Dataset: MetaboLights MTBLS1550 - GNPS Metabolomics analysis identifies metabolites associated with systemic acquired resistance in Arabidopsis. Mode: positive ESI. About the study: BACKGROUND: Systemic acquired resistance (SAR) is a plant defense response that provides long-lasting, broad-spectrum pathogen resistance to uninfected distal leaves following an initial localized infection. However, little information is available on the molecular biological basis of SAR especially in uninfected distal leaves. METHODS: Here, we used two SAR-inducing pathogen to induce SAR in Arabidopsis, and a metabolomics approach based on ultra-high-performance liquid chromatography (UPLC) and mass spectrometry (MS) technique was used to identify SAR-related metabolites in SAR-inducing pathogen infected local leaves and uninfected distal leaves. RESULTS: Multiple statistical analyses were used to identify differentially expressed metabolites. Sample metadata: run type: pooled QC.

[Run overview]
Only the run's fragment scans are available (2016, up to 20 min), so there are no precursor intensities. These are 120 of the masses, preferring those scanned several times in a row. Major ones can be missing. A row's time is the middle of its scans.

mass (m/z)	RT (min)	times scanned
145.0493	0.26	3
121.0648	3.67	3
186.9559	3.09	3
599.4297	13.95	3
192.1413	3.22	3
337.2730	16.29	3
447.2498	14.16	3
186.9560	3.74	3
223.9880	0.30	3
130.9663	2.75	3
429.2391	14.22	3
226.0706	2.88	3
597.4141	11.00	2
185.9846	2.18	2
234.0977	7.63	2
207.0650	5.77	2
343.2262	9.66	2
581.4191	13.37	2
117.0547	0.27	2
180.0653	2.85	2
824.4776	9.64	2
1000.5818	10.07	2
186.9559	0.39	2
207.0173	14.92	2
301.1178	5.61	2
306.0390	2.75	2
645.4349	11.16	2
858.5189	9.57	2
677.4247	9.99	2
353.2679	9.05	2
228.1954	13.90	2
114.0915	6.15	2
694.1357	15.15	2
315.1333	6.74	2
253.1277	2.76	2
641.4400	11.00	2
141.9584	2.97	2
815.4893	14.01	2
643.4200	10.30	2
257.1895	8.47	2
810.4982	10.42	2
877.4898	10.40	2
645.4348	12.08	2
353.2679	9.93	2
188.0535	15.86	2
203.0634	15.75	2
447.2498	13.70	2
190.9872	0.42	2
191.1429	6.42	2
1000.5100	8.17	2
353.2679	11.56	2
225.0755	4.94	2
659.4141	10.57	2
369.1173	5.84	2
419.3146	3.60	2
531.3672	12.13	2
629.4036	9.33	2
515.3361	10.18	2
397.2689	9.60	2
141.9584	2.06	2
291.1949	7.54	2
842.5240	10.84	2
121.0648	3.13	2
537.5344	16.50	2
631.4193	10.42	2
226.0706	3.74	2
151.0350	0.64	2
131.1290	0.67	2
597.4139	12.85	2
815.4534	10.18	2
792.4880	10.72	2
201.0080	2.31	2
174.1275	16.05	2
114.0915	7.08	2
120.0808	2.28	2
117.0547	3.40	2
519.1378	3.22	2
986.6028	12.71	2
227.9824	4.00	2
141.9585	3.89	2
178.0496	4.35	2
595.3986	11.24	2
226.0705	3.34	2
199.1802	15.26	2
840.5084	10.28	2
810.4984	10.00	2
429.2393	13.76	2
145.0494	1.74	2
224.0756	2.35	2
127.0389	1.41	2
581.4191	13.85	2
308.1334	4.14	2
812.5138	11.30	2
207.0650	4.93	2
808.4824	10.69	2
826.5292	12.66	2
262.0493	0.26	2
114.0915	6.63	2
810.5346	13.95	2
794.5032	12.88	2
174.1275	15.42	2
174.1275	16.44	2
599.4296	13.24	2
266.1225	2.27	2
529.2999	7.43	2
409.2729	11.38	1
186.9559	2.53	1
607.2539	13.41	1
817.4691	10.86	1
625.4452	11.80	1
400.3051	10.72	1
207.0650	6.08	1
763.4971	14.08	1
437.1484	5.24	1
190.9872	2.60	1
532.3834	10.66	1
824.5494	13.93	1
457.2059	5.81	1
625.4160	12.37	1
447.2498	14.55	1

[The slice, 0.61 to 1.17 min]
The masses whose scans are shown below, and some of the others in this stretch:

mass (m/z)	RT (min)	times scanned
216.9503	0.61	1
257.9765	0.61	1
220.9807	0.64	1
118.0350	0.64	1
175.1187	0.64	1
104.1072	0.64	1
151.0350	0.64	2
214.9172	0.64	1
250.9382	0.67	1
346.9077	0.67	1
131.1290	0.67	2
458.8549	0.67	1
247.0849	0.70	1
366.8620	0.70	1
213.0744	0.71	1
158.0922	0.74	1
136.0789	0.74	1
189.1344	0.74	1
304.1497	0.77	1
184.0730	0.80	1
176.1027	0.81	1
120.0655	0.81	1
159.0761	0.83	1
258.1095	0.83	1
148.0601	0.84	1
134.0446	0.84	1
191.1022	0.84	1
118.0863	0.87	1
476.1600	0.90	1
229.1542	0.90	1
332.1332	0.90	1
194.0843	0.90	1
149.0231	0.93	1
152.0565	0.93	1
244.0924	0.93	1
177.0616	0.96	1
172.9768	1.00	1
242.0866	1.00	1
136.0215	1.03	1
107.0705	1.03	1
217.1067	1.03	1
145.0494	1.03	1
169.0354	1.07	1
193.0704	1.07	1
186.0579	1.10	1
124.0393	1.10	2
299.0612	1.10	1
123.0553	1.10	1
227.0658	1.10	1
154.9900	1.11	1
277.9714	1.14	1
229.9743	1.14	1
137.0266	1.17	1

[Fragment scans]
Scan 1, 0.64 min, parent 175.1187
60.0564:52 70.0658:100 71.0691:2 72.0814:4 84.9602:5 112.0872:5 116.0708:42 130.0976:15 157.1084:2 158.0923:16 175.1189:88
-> [M+H]+ of C6H14N4O2; best candidate, uncertain: Arginine, NC(N)=NCCCC(N)C(=O)O. (p = 0.70). Likely class: Carboxylic acids and derivatives.
Peak formulas, by exact mass:
- 70.0658 = C4H8N+ (C2H7N3O2 lost)
- 72.0814 = C4H10N+ (C2H5N3O2 lost)
- 112.0872 = C5H10N3+ (CH5NO2 lost)
- 116.0708 = C5H10NO2+ (CH5N3 lost)
- 130.0976 = C5H12N3O+ (CH3NO lost)
- 158.0923 = C6H12N3O2+ (NH3 lost)
- 175.1189 = C6H15N4O2+ (precursor)
Candidates for C6H14N4O2 [M+H]+, with the chance of each:
- Arginine, NC(N)=NCCCC(N)C(=O)O: 0.70
- not listed: 0.30

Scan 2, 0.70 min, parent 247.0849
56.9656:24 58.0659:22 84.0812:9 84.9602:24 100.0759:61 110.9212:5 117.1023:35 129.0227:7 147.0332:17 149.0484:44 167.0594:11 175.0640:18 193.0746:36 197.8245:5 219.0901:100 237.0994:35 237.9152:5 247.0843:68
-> Probably not a sample metabolite as such: calcium adduct ion, CaC9H19O5+. This scan alone may not settle the call. (p = 0.94)

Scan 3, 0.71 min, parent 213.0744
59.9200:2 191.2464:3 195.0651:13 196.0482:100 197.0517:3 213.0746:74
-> Elutes with scan 1, and the two masses fit one molecule, C6H14N4O2, as [M+H]+ there and [M+K]+ here. [M+K]+ of C6H14N4O2; best candidate, uncertain: Arginine, NC(N)=NCCCC(N)C(=O)O. (p = 0.64). Likely class: Carboxylic acids and derivatives. Another ion of the same compound would help confirm this.
Peak formulas, by exact mass:
- 195.0651 = C6H12KN4O+ (H2O lost)
- 196.0482 = C6H11KN3O2+ (NH3 lost)
- 213.0746 = C6H14KN4O2+ (precursor)

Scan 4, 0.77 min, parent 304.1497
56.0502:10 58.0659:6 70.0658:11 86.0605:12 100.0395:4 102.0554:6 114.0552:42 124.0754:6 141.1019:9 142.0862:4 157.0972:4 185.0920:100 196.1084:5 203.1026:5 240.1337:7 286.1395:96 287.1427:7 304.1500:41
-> [M+H]+ of C12H21N3O6, probably Nicotianamine, NC(CCNC(CCN1CCC1C(=O)O)C(=O)O)C(=O)O. (p = 0.75). Likely class: Carboxylic acids and derivatives.
Peak formulas, by exact mass:
- 56.0502 = C3H6N+
- 58.0659 = C3H8N+
- 70.0658 = C4H8N+
- 86.0605 = C4H8NO+
- 102.0554 = C4H8NO2+
- 114.0552 = C5H8NO2+ (piece *CN1CCC1C(=O)O)
- 124.0754 = C7H10NO+ (C5H12N2O5 lost)
- 141.1019 = C7H13N2O+ (C5H9NO5 lost)
- 142.0862 = C7H12NO2+ (C5H10N2O4 lost)
- 157.0972 = C7H13N2O2+ (C5H9NO4 lost)
- 185.0920 = C8H13N2O3+ (C4H9NO3 lost)
- 196.1084 = C9H14N3O2+ (C3H8O4 lost)
- 203.1026 = C8H15N2O4+ (C4H7NO2 lost)
- 240.1337 = C11H18N3O3+ (CH2O2 + H2O lost)
- 286.1395 = C12H20N3O5+ (H2O lost)
- 304.1500 = C12H22N3O6+ (precursor)
Candidates for C12H21N3O6 [M+H]+, with the chance of each:
- Nicotianamine, NC(CCNC(CCN1CCC1C(=O)O)C(=O)O)C(=O)O: 0.75
- not listed: 0.25

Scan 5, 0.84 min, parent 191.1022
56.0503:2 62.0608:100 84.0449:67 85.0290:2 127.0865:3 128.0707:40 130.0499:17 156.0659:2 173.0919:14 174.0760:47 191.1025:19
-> [M+H]+ of C7H14N2O4; best candidate, uncertain: n5-(2-hydroxyethyl)-l-glutamine, NC(CCC(=O)NCCO)C(=O)O. (p = 0.65). Likely class: Carboxylic acids and derivatives.
Peak formulas, by exact mass:
- 62.0608 = C2H8NO+ (C5H7NO3 lost)
- 84.0449 = C4H6NO+ (C3H9NO3 lost)
- 128.0707 = C6H10NO2+ (CH5NO2 lost)
- 130.0499 = C5H8NO3+ (C2H7NO lost)
- 173.0919 = C7H13N2O3+ (H2O lost)
- 174.0760 = C7H12NO4+ (NH3 lost)
- 191.1025 = C7H15N2O4+ (precursor)
Candidates for C7H14N2O4 [M+H]+, with the chance of each:
- n5-(2-hydroxyethyl)-l-glutamine, NC(CCC(=O)NCCO)C(=O)O: 0.65
- 2-amino-5-(2-aminoethoxy)-5-oxopentanoic acid, NCCOC(=O)CCC(N)C(=O)O: 0.12
- not listed: 0.23

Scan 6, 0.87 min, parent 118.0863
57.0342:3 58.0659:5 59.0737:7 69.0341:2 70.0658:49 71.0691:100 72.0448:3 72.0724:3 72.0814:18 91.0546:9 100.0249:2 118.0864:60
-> Ion formula C5H12NO2+; adduct and structure open.

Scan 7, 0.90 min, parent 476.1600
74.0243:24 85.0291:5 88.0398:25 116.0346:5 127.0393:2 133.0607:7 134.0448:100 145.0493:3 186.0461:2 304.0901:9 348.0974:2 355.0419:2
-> Fragments with one fitting formula: 88.0398 C3H6NO2+, 74.0243 C2H4NO2+. Tentative formulas, best first: C29H22N3O4+ 0.47.

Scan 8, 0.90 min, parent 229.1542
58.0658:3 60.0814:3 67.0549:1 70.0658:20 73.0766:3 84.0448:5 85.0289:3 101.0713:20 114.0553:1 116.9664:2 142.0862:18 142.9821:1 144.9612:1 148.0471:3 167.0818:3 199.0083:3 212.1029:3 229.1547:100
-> Likely formula C11H20N2O3 ([M+H]+, ion C11H21N2O3+). (p = 0.80).
Peak formulas, by exact mass:
- 58.0658 = C3H8N+ (C8H13NO3 lost)
- 60.0814 = C3H10N+ (C8H11NO3 lost)
- 67.0549 = C5H7+ (C6H14N2O3 lost)
- 70.0658 = C4H8N+ (C7H13NO3 lost)
- 73.0766 = C3H9N2+ (C8H12O3 lost)
- 84.0448 = C4H6NO+ (C7H15NO2 lost)
- 85.0289 = C4H5O2+ (C7H16N2O lost)
- 101.0713 = C4H9N2O+ (C7H12O2 lost)
- 114.0553 = C5H8NO2+ (C6H13NO lost)
- 142.0862 = C7H12NO2+ (C4H9NO lost)
- 167.0818 = C8H11N2O2+
- 229.1547 = C11H21N2O3+ (precursor)

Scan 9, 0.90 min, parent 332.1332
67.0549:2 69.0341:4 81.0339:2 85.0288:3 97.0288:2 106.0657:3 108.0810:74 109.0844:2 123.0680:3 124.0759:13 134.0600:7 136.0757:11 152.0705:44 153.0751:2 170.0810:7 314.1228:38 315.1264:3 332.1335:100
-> [M+H]+ of C14H21NO8; a weak lead is Pyridoxine + O-Hex, Cc1ncc(COC2OC(CO)C(O)C(O)C2O)c(CO)c1O or something close to it. (p = 0.68). Likely class: Pyridines and derivatives.
Peak formulas, by exact mass:
- 69.0341 = C4H5O+
- 85.0288 = C4H5O2+
- 106.0657 = C7H8N+
- 108.0810 = C7H10N+
- 124.0759 = C7H10NO+
- 134.0600 = C8H8NO+ (C6H14O7 lost)
- 136.0757 = C8H10NO+ (C6H12O7 lost)
- 152.0705 = C8H10NO2+ (C6H12O6 lost)
- 170.0810 = C8H12NO3+ (C6H10O5 lost)
- 332.1335 = C14H22NO8+ (precursor)
Candidates for C14H21NO8 [M+H]+, with the chance of each:
- Pyridoxine + O-Hex, Cc1ncc(COC2OC(CO)C(O)C(O)C2O)c(CO)c1O: 0.24
- Cc1ncc(COCC2OC(O)C(O)C(O)C2O)c(CO)c1O: 0.06
- Cc1ncc(COC2(CO)OC(CO)C(O)C2O)c(CO)c1O: 0.04
- not listed: 0.66

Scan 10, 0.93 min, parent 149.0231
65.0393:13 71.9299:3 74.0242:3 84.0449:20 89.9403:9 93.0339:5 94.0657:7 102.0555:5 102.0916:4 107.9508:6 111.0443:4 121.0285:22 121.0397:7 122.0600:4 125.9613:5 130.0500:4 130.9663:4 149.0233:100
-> Ion formula C8H5O3+; adduct and structure open.

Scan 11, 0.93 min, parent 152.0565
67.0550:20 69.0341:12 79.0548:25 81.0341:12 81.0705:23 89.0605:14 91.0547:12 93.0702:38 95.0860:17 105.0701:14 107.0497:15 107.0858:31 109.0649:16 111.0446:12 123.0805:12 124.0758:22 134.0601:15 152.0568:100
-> Ion formula probably C5H6N5O+. The call may need more than this one scan. Much of the strong signal is not assigned to this ion.

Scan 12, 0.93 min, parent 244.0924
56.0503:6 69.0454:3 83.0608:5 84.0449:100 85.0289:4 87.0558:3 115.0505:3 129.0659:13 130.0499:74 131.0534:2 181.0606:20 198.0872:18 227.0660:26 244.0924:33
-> [M+H]+ of C9H13N3O5, probably gamma-Glutamyl-beta-cyanoalanine, N#CCC(NC(=O)CCC(N)C(=O)O)C(=O)O. (p = 0.74). Likely class: Carboxylic acids and derivatives.
Peak formulas, by exact mass:
- 56.0503 = C3H6N+ (C6H8N2O5 lost)
- 83.0608 = C4H7N2+ (C5H7NO5 lost)
- 84.0449 = C4H6NO+ (C5H8N2O4 lost)
- 129.0659 = C5H9N2O2+ (C4H5NO3 lost)
- 130.0499 = C5H8NO3+ (piece *C(=O)CCC(N)C(=O)O)
- 181.0606 = C8H9N2O3+ (CH5NO2 lost)
- 198.0872 = C8H12N3O3+ (CH2O2 lost)
- 227.0660 = C9H11N2O5+ (NH3 lost)
- 244.0924 = C9H14N3O5+ (precursor)
Candidates for C9H13N3O5 [M+H]+, with the chance of each:
- gamma-Glutamyl-beta-cyanoalanine, N#CCC(NC(=O)CCC(N)C(=O)O)C(=O)O: 0.74
- not listed: 0.26

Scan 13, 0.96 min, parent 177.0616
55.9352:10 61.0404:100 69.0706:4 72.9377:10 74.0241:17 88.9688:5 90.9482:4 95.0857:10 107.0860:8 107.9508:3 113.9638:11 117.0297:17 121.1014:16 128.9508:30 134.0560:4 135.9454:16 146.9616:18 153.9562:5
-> [M+H]+ of C4H8N4O4; best candidate, uncertain: Allantoic acid, NC(=O)NC(NC(N)=O)C(=O)O. (p = 0.54). Likely class: Carboxylic acids and derivatives.
Peak formulas, by exact mass:
- 74.0241 = C2H4NO2+ (C2H5N3O2 lost)
- 117.0297 = C3H5N2O3+ (CH4N2O lost)
Candidates for C4H8N4O4 [M+H]+, with the chance of each:
- Allantoic acid, NC(=O)NC(NC(N)=O)C(=O)O: 0.54
- not listed: 0.46

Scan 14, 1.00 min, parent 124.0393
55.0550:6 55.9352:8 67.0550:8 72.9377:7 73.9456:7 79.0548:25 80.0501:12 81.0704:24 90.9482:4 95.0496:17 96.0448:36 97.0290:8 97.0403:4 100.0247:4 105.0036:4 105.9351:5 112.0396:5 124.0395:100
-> Ion formula C6H6NO2+; adduct and structure open. This scan alone may not settle the call.

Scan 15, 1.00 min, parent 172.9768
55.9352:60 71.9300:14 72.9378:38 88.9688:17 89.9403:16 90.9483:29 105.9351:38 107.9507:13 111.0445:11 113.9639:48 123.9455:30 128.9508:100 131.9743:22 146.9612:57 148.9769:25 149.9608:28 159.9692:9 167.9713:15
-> Reads as inorganic or metal-containing ion. (p = 0.80)

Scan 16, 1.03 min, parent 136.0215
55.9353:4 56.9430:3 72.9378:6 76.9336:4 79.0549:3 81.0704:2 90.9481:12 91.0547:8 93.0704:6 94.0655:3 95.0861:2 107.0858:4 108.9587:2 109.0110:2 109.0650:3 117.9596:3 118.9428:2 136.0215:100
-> Reads as inorganic or metal-containing ion. This scan alone may not settle the call. (p = 0.78)

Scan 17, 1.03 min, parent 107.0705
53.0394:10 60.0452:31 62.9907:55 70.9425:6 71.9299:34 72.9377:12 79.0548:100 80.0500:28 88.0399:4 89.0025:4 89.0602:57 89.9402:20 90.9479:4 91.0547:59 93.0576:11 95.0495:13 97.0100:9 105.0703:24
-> Ion formula C4H11O3+; adduct and structure open. Much of the strong signal is not assigned to this ion.

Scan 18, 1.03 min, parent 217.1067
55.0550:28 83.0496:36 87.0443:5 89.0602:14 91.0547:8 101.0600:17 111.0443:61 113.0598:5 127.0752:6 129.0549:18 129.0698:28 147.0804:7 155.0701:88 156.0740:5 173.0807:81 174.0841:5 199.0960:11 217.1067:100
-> Ion formula C10H17O5+; adduct and structure open. (p = 0.99).
Peak formulas, by exact mass:
- 55.0550 = C4H7+ (C6H10O5 lost)
- 83.0496 = C5H7O+ (C5H10O4 lost)
- 87.0443 = C4H7O2+ (C6H10O3 lost)
- 89.0602 = C4H9O2+ (C6H8O3 lost)
- 91.0547 = C7H7+
- 101.0600 = C5H9O2+ (C5H8O3 lost)
- 111.0443 = C6H7O2+ (C4H10O3 lost)
- 113.0598 = C6H9O2+ (C4H8O3 lost)
- 127.0752 = C7H11O2+ (C3H6O3 lost)
- 129.0549 = C6H9O3+ (C4H8O2 lost)
- 155.0701 = C8H11O3+ (C2H6O2 lost)
- 173.0807 = C8H13O4+ (C2H4O lost)
- 199.0960 = C10H15O4+ (H2O lost)
- 217.1067 = C10H17O5+ (precursor)

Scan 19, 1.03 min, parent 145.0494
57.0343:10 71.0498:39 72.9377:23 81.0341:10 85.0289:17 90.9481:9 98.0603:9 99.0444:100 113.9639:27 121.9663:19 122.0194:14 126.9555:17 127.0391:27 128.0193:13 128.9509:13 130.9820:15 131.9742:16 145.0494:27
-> Ion formula C6H9O4+; adduct and structure open. (p = 1.00).
Peak formulas, by exact mass:
- 57.0343 = C3H5O+ (C3H4O3 lost)
- 71.0498 = C4H7O+ (C2H2O3 lost)
- 81.0341 = C5H5O+ (CH2O2 + H2O lost)
- 85.0289 = C4H5O2+ (C2H4O2 lost)
- 99.0444 = C5H7O2+ (CH2O2 lost)
- 127.0391 = C6H7O3+ (H2O lost)
- 145.0494 = C6H9O4+ (precursor)

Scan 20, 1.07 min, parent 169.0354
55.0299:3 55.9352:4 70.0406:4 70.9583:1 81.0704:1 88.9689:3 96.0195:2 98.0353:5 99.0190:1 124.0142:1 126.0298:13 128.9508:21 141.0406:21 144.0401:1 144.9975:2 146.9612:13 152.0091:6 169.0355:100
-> [M+H]+ of C5H4N4O3, probably Uric acid, O=c1[nH]c(=O)c2[nH]c(O)nc2[nH]1. (p = 0.87). Likely class: Imidazopyrimidines.
Peak formulas, by exact mass:
- 55.0299 = C2H3N2+ (C3H2N2O3 lost)
- 96.0195 = C3H2N3O+ (C2H3NO2 lost)
- 98.0353 = C3H4N3O+ (C2HNO2 lost)
- 99.0190 = C3H3N2O2+ (C2H2N2O lost)
- 124.0142 = C4H2N3O2+ (CH3NO lost)
- 126.0298 = C4H4N3O2+ (HNCO lost)
- 141.0406 = C4H5N4O2+ (CO lost)
- 169.0355 = C5H5N4O3+ (precursor)
Candidates for C5H4N4O3 [M+H]+, with the chance of each:
- Uric acid, O=c1[nH]c(=O)c2[nH]c(O)nc2[nH]1: 0.87
- 2,4-dihydro-1H-pyrazolo[4,3-d]pyrimidine-3,5,7-trione, O=c1[nH]c(=O)c2[nH][nH]c(=O)c2[nH]1: 0.03
- not listed: 0.10

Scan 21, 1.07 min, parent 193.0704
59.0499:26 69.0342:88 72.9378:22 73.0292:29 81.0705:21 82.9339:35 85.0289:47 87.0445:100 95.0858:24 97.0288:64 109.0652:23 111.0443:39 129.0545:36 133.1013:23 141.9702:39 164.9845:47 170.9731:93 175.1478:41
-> Ion formula C7H13O6+; adduct and structure open. (p = 1.00).
Peak formulas, by exact mass:
- 59.0499 = C3H7O+ (C4H6O5 lost)
- 69.0342 = C4H5O+ (C3H8O5 lost)
- 73.0292 = C3H5O2+ (C4H8O4 lost)
- 81.0705 = C6H9+ (CH4O6 lost)
- 85.0289 = C4H5O2+ (C3H8O4 lost)
- 87.0445 = C4H7O2+ (C3H6O4 lost)
- 97.0288 = C5H5O2+
- 111.0443 = C6H7O2+
- 129.0545 = C6H9O3+ (CH2O2 + H2O lost)

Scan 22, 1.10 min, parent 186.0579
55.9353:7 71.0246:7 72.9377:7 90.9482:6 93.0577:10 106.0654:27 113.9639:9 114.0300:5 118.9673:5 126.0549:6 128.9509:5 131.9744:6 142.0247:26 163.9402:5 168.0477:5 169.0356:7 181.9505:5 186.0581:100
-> Ion formula probably C8H12NO2S+. The call may need more than this one scan.

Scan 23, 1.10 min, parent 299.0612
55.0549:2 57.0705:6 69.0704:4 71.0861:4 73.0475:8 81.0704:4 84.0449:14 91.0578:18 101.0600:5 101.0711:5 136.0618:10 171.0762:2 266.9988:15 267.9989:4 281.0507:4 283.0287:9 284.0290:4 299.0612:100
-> Probably not a sample metabolite as such: iron adduct ion, FeC9H23O5S+. (p = 0.63)

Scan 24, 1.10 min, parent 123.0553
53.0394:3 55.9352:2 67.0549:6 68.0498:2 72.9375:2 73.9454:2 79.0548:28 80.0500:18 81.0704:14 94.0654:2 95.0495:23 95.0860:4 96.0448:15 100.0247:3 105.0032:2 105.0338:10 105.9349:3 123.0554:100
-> Ion formula C6H7N2O+; adduct and structure open.

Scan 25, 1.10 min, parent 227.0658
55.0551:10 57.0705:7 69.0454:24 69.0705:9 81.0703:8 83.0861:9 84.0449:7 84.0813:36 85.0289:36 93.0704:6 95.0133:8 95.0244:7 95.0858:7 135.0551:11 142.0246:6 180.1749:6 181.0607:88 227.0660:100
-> Ion formula C9H11N2O5+; adduct and structure open. (p = 0.94).
Peak formulas, by exact mass:
- 55.0551 = C4H7+ (C5H4N2O5 lost)
- 69.0454 = C3H5N2+ (C6H6O5 lost)
- 69.0705 = C5H9+ (C4H2N2O5 lost)
- 81.0703 = C6H9+ (C3H2N2O5 lost)
- 83.0861 = C6H11+ (C3N2O5 lost)
- 84.0449 = C4H6NO+ (C5H5NO4 lost)
- 85.0289 = C4H5O2+ (C5H6N2O3 lost)
- 93.0704 = C7H9+ (C2H2N2O5 lost)
- 95.0133 = C5H3O2+ (C4H8N2O3 lost)
- 95.0244 = C4H3N2O+ (C5H8O4 lost)
- 95.0858 = C7H11+ (C2N2O5 lost)
- 135.0551 = C7H7N2O+ (C2H4O4 lost)
- 181.0607 = C8H9N2O3+ (CH2O2 lost)
- 227.0660 = C9H11N2O5+ (precursor)

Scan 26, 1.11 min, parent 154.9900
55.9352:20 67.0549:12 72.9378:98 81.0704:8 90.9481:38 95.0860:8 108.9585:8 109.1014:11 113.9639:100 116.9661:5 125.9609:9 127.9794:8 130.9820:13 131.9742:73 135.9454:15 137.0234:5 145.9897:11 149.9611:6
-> Reads as inorganic or metal-containing ion. (p = 0.80)

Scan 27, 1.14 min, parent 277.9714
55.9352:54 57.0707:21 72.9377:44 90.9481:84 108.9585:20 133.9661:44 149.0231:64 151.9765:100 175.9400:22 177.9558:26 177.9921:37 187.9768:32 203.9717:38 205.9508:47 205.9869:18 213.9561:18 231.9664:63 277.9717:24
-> Reads as inorganic or metal-containing ion. (p = 0.80)

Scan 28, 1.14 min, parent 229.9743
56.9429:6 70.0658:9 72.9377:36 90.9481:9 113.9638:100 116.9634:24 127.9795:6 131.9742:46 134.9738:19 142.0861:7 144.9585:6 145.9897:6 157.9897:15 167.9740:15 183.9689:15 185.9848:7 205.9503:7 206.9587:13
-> Reads as inorganic or metal-containing ion. (p = 0.80)

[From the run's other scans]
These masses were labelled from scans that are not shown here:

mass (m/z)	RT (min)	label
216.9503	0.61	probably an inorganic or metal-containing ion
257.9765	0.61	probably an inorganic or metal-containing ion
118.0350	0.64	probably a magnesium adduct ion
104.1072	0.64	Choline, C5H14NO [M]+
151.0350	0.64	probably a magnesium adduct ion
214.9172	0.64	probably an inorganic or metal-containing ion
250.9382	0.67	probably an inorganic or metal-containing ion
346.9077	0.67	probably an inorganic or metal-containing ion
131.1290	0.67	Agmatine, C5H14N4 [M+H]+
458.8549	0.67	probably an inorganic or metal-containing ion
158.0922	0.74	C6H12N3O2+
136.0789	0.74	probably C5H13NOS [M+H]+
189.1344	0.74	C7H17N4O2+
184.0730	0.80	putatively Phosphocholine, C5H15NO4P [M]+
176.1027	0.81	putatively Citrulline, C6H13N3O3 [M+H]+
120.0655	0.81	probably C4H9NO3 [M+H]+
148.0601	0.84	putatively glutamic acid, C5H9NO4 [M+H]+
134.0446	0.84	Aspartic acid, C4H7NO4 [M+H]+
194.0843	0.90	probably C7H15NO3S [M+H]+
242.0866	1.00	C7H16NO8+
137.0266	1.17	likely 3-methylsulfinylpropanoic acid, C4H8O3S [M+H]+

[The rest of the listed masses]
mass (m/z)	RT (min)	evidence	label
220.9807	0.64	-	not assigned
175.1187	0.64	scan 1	tentatively Arginine, C6H14N4O2 [M+H]+
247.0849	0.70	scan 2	probably a calcium adduct ion
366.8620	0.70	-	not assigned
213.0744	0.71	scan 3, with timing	probably [M+K]+ of the molecule that gives 175.1187 (tentatively Arginine)
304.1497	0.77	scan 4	likely Nicotianamine, C12H21N3O6 [M+H]+
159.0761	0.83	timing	probably [M+H-NH3]+ of the molecule that gives 176.1027 (putatively Citrulline)
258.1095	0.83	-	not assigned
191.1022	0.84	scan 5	tentatively n5-(2-hydroxyethyl)-l-glutamine, C7H14N2O4 [M+H]+
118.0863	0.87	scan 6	probably C5H12NO2+
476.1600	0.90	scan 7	not assigned
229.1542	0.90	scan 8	probably C11H20N2O3 [M+H]+
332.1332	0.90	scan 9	tentatively Pyridoxine + O-Hex or an isomer, C14H21NO8 [M+H]+
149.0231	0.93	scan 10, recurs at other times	probably C8H5O3+ (perhaps background, or a peak's tail)
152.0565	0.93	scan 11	tentatively C5H6N5O+ (the spectrum may be mixed)
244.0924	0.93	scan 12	likely gamma-Glutamyl-beta-cyanoalanine, C9H13N3O5 [M+H]+
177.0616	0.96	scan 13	tentatively Allantoic acid, C4H8N4O4 [M+H]+
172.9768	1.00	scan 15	probably an inorganic or metal-containing ion
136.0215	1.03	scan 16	probably an inorganic or metal-containing ion
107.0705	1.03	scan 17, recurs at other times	probably C4H11O3+ (the spectrum may be mixed) (perhaps background, or a peak's tail)
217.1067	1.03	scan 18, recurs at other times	C10H17O5+ (perhaps background, or a peak's tail)
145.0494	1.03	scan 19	C6H9O4+
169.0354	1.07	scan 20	likely Uric acid, C5H4N4O3 [M+H]+
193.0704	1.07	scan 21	C7H13O6+
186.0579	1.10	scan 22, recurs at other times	tentatively C8H12NO2S+ (perhaps background, or a peak's tail)
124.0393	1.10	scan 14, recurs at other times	probably C6H6NO2+ (perhaps background, or a peak's tail)
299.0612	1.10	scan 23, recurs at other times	probably an iron adduct ion (perhaps background, or a peak's tail)
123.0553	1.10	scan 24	probably C6H7N2O+
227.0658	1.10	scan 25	C9H11N2O5+
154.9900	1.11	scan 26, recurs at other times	probably an inorganic or metal-containing ion (perhaps background, or a peak's tail)
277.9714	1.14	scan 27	probably an inorganic or metal-containing ion
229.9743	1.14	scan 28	probably an inorganic or metal-containing ion

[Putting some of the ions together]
- At 0.64 min, 2 masses probably come from one molecule, tentatively Arginine (C6H14N4O2): 175.1187 [M+H]+ and 213.0744 [M+K]+.
- At 0.81 min, 2 masses probably come from one molecule, putatively Citrulline (C6H13N3O3): 176.1027 [M+H]+ and 159.0761 [M+H-NH3]+.